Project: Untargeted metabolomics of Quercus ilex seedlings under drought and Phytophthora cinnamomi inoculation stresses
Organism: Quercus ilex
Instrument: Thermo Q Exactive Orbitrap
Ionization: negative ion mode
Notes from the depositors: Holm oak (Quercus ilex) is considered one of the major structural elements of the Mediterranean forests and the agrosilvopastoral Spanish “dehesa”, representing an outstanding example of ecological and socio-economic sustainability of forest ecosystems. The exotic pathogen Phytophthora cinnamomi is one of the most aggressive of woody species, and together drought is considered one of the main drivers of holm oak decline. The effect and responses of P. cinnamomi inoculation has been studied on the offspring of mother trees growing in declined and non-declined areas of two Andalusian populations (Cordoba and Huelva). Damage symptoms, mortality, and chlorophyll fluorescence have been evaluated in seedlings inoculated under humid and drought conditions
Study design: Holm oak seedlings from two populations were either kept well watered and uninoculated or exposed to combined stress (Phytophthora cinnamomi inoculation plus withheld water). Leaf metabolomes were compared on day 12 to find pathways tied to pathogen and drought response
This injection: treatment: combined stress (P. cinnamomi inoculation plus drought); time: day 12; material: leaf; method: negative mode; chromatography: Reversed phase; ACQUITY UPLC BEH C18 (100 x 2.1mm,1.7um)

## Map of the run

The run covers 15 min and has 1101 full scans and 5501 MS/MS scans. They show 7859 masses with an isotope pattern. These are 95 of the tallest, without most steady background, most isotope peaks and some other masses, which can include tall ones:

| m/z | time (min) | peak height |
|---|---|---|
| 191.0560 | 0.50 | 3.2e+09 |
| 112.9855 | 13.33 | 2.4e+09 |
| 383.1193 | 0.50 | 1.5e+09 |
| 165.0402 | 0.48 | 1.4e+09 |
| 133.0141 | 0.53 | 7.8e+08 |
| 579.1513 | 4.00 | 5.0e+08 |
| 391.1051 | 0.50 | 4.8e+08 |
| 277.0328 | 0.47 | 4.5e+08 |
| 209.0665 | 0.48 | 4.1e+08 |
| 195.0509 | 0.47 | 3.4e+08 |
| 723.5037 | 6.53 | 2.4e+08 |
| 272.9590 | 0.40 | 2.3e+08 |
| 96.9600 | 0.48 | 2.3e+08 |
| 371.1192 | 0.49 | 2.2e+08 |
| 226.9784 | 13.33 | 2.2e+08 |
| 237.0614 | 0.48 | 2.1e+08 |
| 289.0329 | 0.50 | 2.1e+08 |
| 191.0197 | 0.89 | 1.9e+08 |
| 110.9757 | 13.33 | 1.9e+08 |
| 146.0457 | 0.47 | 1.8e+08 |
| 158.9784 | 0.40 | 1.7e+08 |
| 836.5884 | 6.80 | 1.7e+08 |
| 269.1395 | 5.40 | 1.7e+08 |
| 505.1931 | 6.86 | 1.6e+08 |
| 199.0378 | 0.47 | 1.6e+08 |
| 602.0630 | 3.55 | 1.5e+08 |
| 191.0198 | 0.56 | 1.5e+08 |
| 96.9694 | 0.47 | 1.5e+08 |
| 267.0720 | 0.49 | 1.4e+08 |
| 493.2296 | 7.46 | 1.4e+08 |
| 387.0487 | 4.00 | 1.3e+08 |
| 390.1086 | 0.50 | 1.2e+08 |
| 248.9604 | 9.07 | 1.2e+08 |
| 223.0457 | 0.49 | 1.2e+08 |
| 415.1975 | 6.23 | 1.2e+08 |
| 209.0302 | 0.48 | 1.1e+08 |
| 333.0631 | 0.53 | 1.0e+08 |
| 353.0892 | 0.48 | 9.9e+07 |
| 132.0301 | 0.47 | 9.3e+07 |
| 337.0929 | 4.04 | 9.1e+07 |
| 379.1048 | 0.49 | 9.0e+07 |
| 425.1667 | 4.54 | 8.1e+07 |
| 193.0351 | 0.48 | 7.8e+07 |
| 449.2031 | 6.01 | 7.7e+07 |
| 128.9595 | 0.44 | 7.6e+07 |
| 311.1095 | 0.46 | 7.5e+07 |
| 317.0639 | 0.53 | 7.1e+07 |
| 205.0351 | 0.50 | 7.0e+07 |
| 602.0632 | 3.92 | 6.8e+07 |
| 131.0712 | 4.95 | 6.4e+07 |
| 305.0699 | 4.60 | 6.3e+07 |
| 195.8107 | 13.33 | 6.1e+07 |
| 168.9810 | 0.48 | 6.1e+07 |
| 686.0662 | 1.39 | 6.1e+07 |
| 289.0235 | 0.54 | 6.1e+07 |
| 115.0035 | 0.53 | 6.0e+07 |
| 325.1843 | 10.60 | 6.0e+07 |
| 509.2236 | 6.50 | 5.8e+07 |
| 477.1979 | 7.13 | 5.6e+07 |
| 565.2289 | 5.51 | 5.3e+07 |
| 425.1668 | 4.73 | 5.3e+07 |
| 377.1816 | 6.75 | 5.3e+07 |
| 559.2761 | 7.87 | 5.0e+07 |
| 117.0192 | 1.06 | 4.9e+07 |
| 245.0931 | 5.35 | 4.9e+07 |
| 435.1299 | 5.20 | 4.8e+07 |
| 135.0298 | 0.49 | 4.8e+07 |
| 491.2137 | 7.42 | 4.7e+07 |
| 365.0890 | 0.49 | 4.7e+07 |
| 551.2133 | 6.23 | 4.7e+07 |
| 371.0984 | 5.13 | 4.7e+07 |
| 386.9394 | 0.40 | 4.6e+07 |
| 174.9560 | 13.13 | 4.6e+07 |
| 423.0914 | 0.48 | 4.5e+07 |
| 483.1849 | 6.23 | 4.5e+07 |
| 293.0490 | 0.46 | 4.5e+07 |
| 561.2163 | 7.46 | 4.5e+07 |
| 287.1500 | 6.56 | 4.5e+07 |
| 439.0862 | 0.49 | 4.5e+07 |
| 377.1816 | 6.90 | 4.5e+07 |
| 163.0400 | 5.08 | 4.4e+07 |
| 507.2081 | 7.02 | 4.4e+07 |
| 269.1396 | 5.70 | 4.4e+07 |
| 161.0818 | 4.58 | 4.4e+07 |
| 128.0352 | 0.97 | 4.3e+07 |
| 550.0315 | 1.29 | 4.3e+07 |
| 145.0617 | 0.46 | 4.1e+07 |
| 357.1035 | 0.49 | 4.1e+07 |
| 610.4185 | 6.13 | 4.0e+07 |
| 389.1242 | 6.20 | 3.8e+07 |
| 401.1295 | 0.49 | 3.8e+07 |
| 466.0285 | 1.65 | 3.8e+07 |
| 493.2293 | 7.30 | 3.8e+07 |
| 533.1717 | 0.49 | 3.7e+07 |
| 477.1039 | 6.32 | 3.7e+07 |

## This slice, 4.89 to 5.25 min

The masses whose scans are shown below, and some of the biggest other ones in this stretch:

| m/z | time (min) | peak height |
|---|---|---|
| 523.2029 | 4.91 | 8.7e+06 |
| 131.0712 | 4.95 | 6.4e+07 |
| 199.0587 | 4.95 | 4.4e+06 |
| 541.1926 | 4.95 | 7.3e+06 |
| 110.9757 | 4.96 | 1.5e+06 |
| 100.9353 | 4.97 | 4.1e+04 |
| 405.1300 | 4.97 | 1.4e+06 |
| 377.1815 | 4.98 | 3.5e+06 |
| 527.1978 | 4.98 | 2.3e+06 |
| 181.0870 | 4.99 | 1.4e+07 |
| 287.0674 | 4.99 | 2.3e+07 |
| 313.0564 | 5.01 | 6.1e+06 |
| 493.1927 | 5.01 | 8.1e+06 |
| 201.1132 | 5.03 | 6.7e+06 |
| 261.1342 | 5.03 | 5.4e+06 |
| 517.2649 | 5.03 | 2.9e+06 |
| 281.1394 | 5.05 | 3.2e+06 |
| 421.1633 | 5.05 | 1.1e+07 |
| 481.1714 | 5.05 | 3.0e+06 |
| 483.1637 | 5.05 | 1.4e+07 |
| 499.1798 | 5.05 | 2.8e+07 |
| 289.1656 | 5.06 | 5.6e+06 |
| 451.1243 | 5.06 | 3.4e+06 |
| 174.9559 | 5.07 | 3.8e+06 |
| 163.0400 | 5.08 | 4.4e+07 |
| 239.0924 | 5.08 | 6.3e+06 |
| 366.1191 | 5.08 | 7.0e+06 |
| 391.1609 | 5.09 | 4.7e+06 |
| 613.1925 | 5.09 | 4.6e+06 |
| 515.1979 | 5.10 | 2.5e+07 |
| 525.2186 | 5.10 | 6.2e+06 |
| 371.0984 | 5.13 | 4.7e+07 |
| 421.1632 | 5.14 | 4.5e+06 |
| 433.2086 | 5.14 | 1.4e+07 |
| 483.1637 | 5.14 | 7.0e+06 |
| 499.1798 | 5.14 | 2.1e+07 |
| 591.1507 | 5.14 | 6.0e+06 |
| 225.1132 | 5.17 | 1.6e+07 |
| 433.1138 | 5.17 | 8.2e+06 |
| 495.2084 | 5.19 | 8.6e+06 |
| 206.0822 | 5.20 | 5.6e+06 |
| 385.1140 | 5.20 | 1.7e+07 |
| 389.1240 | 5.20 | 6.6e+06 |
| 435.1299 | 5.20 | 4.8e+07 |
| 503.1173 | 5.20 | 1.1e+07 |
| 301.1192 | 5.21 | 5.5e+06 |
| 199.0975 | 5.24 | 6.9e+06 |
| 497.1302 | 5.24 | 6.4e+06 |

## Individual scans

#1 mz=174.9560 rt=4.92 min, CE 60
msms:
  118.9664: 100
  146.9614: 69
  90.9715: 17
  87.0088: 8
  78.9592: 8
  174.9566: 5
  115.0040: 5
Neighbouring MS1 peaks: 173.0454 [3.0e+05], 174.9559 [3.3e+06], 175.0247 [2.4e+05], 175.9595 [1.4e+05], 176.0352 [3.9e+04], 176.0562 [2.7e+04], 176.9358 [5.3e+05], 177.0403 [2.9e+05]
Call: Likely calcium adduct ion: CaC3H3O6-. (p = 0.89)

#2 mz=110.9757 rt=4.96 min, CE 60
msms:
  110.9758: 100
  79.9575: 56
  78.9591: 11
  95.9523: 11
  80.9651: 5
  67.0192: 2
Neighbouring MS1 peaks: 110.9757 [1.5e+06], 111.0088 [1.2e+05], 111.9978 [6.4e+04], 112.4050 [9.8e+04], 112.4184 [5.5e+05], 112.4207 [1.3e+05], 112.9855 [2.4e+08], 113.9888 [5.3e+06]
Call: Likely magnesium adduct ion: MgC3H3OS-. (p = 0.68)

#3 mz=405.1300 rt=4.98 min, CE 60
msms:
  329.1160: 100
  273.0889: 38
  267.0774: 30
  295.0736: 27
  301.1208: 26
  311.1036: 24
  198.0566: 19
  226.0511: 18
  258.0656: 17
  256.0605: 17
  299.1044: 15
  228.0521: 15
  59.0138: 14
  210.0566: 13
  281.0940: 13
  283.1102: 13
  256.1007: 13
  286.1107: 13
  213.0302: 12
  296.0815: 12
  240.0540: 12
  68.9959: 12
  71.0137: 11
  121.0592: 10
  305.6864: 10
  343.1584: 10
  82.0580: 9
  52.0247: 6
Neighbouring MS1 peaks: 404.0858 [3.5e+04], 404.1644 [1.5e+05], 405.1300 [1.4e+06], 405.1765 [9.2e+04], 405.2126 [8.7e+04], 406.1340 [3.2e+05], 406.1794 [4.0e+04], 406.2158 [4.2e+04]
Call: Neutral losses: C5H8O4 to 273.0889. By mass alone: 71.0137 C3H3O2-, 59.0138 C2H3O2-. Formula: undetermined. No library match.

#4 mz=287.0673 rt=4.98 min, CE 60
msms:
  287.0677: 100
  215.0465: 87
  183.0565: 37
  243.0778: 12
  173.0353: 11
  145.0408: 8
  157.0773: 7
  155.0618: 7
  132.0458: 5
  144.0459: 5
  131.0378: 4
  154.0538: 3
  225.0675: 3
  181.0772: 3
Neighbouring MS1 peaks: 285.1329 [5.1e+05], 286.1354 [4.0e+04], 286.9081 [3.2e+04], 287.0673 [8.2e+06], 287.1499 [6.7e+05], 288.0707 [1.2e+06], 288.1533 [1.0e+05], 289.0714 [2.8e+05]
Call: Tentative composition C14H11N2O5-. (p = 0.77).
Peak formulas, by exact mass: m/z 287.0677 C14H11N2O5- (precursor) | m/z 243.0778 C13H11N2O3- (CO2 lost) | m/z 215.0465 C11H7N2O3- (C3H4O2 lost) | m/z 183.0565 C11H7N2O- | m/z 173.0353 C9H5N2O2- | m/z 157.0773 C10H9N2- | m/z 155.0618 C10H7N2- | m/z 145.0408 C8H5N2O- | m/z 144.0459 C9H6NO- | m/z 132.0458 C8H6NO-

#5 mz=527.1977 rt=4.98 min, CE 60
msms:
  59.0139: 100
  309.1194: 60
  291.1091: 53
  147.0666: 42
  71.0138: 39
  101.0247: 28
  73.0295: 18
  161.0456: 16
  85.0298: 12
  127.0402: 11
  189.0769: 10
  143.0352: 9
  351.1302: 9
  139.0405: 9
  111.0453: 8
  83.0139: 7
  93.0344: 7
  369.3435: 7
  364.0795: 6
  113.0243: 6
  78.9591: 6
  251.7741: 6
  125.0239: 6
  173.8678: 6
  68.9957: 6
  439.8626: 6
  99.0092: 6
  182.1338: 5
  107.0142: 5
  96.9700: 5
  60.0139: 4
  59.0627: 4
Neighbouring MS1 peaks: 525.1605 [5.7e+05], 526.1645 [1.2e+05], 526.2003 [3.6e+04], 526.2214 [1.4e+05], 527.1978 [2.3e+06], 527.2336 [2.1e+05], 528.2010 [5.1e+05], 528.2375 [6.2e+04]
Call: Tentative composition C21H35O15-. (p = 0.84).
Peak formulas, by exact mass: m/z 351.1302 C14H23O10- | m/z 309.1194 C12H21O9- | m/z 291.1091 C12H19O8- | m/z 189.0769 C8H13O5- | m/z 161.0456 C6H9O5- | m/z 147.0666 C6H11O4- | m/z 143.0352 C6H7O4- | m/z 139.0405 C7H7O3- | m/z 127.0402 C6H7O3- | m/z 125.0239 C6H5O3- | m/z 113.0243 C5H5O3- | m/z 111.0453 C6H7O2- | m/z 101.0247 C4H5O3- | m/z 99.0092 C4H3O3- | m/z 93.0344 C6H5O- | m/z 85.0298 C4H5O2- | m/z 83.0139 C4H3O2- | m/z 73.0295 C3H5O2- | m/z 71.0138 C3H3O2- | m/z 59.0139 C2H3O2-

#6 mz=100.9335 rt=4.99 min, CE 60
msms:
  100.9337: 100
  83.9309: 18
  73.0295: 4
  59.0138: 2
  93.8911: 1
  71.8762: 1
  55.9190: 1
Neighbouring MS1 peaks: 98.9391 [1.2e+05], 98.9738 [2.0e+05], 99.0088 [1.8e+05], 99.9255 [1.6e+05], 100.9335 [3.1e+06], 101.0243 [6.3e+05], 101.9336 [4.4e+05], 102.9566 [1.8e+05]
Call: Formula: undetermined. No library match.

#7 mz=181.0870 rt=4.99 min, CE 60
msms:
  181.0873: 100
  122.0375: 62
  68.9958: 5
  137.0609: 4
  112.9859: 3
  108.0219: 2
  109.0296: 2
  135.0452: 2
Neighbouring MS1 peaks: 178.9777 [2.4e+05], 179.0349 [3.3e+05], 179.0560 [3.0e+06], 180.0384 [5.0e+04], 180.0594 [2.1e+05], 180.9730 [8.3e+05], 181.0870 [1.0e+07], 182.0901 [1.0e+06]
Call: The ion is C10H13O3-. (p = 1.00). Likely class: Phenols.
Peak formulas, by exact mass: m/z 181.0873 C10H13O3- (precursor) | m/z 137.0609 C8H9O2- (C2H4O lost) | m/z 122.0375 C7H6O2-•

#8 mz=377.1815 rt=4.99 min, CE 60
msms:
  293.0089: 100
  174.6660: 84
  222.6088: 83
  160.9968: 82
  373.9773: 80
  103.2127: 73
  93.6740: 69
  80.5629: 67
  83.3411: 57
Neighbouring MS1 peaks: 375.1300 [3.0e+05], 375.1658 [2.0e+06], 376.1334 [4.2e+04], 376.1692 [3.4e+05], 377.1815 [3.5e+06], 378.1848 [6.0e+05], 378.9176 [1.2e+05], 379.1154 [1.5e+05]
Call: Tentative composition C17H29O9-. This scan alone may not settle the call. Some main peaks are unassigned, so the spectrum may be mixed.

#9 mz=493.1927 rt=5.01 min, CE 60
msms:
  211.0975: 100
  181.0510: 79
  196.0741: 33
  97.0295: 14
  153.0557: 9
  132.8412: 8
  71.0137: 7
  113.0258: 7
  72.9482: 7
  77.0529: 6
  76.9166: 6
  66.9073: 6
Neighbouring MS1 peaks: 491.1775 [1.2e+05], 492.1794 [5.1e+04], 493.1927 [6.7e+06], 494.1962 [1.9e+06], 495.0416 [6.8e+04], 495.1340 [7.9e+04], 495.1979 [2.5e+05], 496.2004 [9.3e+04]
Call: The ion is C21H33O13-. (p = 0.98).
Peak formulas, by exact mass: m/z 211.0975 C11H15O4- | m/z 196.0741 C10H12O4-• | m/z 181.0510 C9H9O4- | m/z 153.0557 C8H9O3- | m/z 97.0295 C5H5O2- | m/z 71.0137 C3H3O2-

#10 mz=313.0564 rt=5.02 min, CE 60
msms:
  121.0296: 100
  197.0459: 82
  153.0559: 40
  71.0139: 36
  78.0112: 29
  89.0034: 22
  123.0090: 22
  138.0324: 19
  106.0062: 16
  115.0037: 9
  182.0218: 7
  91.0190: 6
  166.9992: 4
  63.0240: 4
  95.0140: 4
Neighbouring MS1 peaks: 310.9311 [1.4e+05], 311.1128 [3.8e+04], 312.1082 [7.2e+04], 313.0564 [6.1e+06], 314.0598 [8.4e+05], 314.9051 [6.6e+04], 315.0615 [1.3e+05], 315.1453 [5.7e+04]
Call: C13H13O9-; most likely C13H14O9 as [M-H]-. No structure assigned. (p = 0.99). Likely class: Benzene and substituted derivatives.
Possible structures for C13H14O9 [M-H]- (probability): 22% COc1cc(C(=O)OC(CC(=O)O)C(=O)O)cc(OC)c1O (in silico) | 78% none of these
Peak formulas, by exact mass: m/z 197.0459 C9H9O5- | m/z 153.0559 C8H9O3- | m/z 138.0324 C7H6O3-• | m/z 121.0296 C7H5O2- | m/z 115.0037 C4H3O4- | m/z 71.0139 C3H3O2-

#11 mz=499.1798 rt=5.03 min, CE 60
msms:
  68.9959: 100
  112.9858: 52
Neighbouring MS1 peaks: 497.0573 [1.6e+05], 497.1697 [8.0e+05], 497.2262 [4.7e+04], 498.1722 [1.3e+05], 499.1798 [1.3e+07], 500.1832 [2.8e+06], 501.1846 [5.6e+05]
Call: The ion is C21H32NaO12-. Another ion of the same compound would help confirm this. (p = 0.98).
Peak formulas, by exact mass: m/z 112.9858 C2H2NaO4- | m/z 68.9959 CH2NaO2-

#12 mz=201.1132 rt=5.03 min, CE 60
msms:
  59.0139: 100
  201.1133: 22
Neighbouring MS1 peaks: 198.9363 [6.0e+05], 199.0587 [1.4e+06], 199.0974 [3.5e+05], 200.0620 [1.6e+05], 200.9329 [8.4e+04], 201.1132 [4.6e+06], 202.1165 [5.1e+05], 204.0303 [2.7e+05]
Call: C10H17O4-; most likely C10H18O4 as [M-H]-. No structure assigned. (p = 0.87).
Peak formulas, by exact mass: m/z 201.1133 C10H17O4- (precursor) | m/z 59.0139 C2H3O2-

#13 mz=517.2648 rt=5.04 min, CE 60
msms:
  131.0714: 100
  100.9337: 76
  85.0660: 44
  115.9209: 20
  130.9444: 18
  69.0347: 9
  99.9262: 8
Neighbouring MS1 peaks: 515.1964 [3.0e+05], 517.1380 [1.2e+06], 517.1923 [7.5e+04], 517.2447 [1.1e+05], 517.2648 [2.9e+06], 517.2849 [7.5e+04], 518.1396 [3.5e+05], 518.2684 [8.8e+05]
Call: By mass alone: 131.0714 C6H11O3-, 85.0660 C5H9O-, 69.0347 C4H5O-. Formula: undetermined. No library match.

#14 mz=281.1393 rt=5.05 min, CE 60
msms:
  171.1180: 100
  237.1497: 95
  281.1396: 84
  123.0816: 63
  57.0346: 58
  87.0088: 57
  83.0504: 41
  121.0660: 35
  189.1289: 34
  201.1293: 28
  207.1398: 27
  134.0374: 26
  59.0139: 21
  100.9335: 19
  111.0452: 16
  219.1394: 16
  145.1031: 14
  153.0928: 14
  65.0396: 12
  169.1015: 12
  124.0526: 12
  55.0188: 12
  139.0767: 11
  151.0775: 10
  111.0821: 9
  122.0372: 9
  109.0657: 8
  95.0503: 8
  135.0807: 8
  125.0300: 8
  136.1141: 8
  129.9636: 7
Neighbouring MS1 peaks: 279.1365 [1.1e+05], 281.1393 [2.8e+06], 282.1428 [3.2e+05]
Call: C15H21O5-; most likely C15H22O5 as [M-H]-. No structure assigned. (p = 0.98). Likely class: Prenol lipids.
Possible structures for C15H22O5 [M-H]- (probability): 43% CC(C=CC1(O)C2(C)COC1(C)CC(O)C2)=CC(=O)O | 9% CC(C=CC1CC2(CO2)CC(CC(=O)O)O1)=CCCO | 48% none of these
Peak formulas, by exact mass: m/z 281.1396 C15H21O5- (precursor) | m/z 237.1497 C14H21O3- (CO2 lost) | m/z 219.1394 C14H19O2- (CH2O3 lost) | m/z 207.1398 C13H19O2- (C2H2O3 lost) | m/z 201.1293 C14H17O- (CH4O4 lost) | m/z 189.1289 C13H17O- (C2H4O4 lost) | m/z 171.1180 C13H15- | m/z 169.1015 C13H13- | m/z 153.0928 C9H13O2- | m/z 151.0775 C9H11O2- | m/z 145.1031 C11H13- | m/z 139.0767 C8H11O2- | m/z 135.0807 C9H11O- | m/z 134.0374 C8H6O2-• | m/z 124.0526 C7H8O2-• | m/z 123.0816 C8H11O- | m/z 121.0660 C8H9O- | m/z 111.0821 C7H11O- | m/z 111.0452 C6H7O2- | m/z 109.0657 C7H9O- | m/z 95.0503 C6H7O- | m/z 87.0088 C3H3O3- | m/z 83.0504 C5H7O- | m/z 65.0396 C5H5- | m/z 59.0139 C2H3O2- | m/z 57.0346 C3H5O- | m/z 55.0188 C3H3O-

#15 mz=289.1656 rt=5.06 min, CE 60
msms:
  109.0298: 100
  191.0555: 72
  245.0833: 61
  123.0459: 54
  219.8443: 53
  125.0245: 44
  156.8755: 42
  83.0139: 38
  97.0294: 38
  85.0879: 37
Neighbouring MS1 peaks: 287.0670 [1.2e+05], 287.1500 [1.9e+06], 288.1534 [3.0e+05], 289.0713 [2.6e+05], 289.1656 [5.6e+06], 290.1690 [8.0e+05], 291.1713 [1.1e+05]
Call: Tentative composition C14H25O6-. (p = 0.87).
Peak formulas, by exact mass: m/z 191.0555 C7H11O6- (C7H14 lost) | m/z 125.0245 C6H5O3- | m/z 123.0459 C7H7O2- | m/z 109.0298 C6H5O2- | m/z 97.0294 C5H5O2- | m/z 83.0139 C4H3O2-

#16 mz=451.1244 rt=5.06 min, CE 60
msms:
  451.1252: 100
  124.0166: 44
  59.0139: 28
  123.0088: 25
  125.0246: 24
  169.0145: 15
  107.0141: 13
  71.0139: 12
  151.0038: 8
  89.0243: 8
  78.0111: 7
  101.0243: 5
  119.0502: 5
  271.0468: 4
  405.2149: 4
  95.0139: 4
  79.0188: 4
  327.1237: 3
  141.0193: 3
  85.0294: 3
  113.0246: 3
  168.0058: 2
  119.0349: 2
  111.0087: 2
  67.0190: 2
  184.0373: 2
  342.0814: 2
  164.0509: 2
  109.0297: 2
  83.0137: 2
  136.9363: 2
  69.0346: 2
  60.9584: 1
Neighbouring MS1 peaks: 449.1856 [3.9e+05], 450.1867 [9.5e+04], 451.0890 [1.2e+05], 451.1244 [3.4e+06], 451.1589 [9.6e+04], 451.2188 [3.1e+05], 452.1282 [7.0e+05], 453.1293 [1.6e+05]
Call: [M-H]- of C21H24O11; a weak lead is 6'-O-Galloylsalidroside, O=C(OCC1OC(OCCc2ccc(O)cc2)C(O)C(O)C1O)c1cc(O)c(O)c(O)c1 or something close to it. (p = 0.54).
Peak formulas, by exact mass: m/z 451.1252 C21H23O11- (precursor) | m/z 327.1237 C19H19O5- | m/z 271.0468 C11H11O8- | m/z 169.0145 C7H5O5- | m/z 141.0193 C6H5O4- | m/z 125.0246 C6H5O3- | m/z 124.0166 C6H4O3-• | m/z 119.0502 C8H7O- | m/z 119.0349 C4H7O4- | m/z 113.0246 C5H5O3- | m/z 111.0087 C5H3O3- | m/z 101.0243 C4H5O3- | m/z 95.0139 C5H3O2- | m/z 89.0243 C3H5O3- | m/z 85.0294 C4H5O2- | m/z 79.0188 C5H3O- | m/z 71.0139 C3H3O2- | m/z 67.0190 C4H3O- | m/z 59.0139 C2H3O2-

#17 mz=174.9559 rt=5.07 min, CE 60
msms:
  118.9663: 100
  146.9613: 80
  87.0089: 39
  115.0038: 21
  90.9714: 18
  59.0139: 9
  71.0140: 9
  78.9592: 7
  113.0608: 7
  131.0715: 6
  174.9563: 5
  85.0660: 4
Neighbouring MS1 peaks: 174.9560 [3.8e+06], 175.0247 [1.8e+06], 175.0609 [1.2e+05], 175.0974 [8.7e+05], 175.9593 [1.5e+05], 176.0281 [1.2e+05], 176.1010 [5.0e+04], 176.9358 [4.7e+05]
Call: Likely calcium adduct ion: CaC3H3O6-. (p = 0.89)

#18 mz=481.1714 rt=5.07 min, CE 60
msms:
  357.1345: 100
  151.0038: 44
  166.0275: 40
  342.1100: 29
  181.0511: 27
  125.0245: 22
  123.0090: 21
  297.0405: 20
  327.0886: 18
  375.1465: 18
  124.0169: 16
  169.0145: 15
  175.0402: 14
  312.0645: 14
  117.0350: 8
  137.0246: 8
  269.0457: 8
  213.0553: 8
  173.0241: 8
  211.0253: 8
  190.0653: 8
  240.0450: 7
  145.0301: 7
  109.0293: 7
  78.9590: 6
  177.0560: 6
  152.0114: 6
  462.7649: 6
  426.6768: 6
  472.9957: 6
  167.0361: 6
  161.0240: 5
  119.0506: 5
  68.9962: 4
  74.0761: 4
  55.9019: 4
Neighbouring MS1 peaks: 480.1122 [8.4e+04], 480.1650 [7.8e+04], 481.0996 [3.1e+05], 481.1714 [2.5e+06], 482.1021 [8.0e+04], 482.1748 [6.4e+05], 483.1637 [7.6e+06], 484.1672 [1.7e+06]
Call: Tentative composition C23H29O11-. (p = 0.71).
Peak formulas, by exact mass: m/z 357.1345 C20H21O6- | m/z 213.0553 C13H9O3- | m/z 211.0253 C9H7O6- | m/z 181.0511 C9H9O4- | m/z 177.0560 C10H9O3- | m/z 175.0402 C10H7O3- | m/z 169.0145 C7H5O5- | m/z 166.0275 C8H6O4-• | m/z 161.0240 C9H5O3- | m/z 145.0301 C9H5O2- | m/z 137.0246 C7H5O3- | m/z 125.0245 C6H5O3- | m/z 124.0169 C6H4O3-• | m/z 119.0506 C8H7O- | m/z 117.0350 C8H5O- | m/z 109.0293 C6H5O2-

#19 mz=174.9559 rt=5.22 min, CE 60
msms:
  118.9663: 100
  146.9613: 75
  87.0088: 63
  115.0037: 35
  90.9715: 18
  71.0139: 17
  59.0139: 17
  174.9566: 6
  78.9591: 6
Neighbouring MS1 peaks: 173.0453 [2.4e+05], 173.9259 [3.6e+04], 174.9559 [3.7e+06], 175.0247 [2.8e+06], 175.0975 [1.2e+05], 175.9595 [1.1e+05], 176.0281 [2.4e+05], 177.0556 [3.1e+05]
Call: Likely calcium adduct ion: CaC3H3O6-. (p = 0.89)

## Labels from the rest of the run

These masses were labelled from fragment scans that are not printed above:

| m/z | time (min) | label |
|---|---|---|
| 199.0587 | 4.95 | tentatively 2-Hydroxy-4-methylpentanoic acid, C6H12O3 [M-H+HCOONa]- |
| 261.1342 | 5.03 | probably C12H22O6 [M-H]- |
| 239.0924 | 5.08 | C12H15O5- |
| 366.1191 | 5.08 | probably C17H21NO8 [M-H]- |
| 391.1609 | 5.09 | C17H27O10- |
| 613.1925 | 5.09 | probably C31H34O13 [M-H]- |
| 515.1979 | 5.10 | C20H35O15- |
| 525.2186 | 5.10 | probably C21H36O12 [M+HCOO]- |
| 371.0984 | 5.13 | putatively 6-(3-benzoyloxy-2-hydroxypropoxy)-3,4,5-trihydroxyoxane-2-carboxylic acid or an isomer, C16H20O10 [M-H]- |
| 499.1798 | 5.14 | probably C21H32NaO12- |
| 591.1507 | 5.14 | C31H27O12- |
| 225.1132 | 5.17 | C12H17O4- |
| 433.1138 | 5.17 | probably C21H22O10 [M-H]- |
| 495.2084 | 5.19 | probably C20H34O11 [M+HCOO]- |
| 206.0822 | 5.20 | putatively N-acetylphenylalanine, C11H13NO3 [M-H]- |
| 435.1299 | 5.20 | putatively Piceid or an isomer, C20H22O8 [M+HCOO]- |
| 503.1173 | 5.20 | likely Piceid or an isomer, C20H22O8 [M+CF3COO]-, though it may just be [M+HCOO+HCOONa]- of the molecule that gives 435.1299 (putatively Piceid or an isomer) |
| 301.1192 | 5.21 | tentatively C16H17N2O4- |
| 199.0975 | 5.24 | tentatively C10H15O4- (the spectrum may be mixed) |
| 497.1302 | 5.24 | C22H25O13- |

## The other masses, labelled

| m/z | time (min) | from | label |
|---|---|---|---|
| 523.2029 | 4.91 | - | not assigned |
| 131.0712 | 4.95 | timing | probably [M-H]- of the molecule that gives 199.0587 (tentatively 2-Hydroxy-4-methylpentanoic acid) |
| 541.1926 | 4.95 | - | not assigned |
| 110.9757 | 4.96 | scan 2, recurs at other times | probably a magnesium adduct ion (perhaps background, or a peak's tail) |
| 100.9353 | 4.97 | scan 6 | not assigned |
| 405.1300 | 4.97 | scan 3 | not assigned |
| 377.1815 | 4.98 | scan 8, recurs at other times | tentatively C17H29O9- (the spectrum may be mixed) (perhaps background, or a peak's tail) |
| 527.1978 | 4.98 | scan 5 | tentatively C21H35O15- |
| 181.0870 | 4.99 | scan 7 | C10H13O3- |
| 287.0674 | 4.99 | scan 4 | tentatively C14H11N2O5- |
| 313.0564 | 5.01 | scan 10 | probably C13H14O9 [M-H]- |
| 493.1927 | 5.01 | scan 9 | C21H33O13- |
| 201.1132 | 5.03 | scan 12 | probably C10H18O4 [M-H]- |
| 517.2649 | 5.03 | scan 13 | not assigned |
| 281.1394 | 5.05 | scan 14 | probably C15H22O5 [M-H]- |
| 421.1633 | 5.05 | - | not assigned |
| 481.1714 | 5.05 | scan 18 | tentatively C23H29O11- |
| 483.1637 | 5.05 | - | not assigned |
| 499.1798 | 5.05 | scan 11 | probably C21H32NaO12- |
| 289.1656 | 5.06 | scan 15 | tentatively C14H25O6- |
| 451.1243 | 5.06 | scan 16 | tentatively 6'-O-Galloylsalidroside or an isomer, C21H24O11 [M-H]- |
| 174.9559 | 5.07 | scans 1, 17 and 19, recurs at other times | probably a calcium adduct ion (perhaps background, or a peak's tail) |
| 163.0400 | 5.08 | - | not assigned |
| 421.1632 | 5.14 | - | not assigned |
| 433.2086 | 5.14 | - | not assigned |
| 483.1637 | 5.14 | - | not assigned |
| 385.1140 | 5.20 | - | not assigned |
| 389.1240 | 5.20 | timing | probably [M-H]- of the molecule that gives 435.1299 (putatively Piceid or an isomer) |

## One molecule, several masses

- At 4.95 min, 2 masses probably come from one molecule, tentatively 2-Hydroxy-4-methylpentanoic acid (C6H12O3): 199.0587 [M-H+HCOONa]- and 131.0712 [M-H]-.
- At 5.20 min, 2 masses probably come from one molecule, putatively Piceid or an isomer (C20H22O8): 435.1299 [M+HCOO]- and 389.1240 [M-H]-.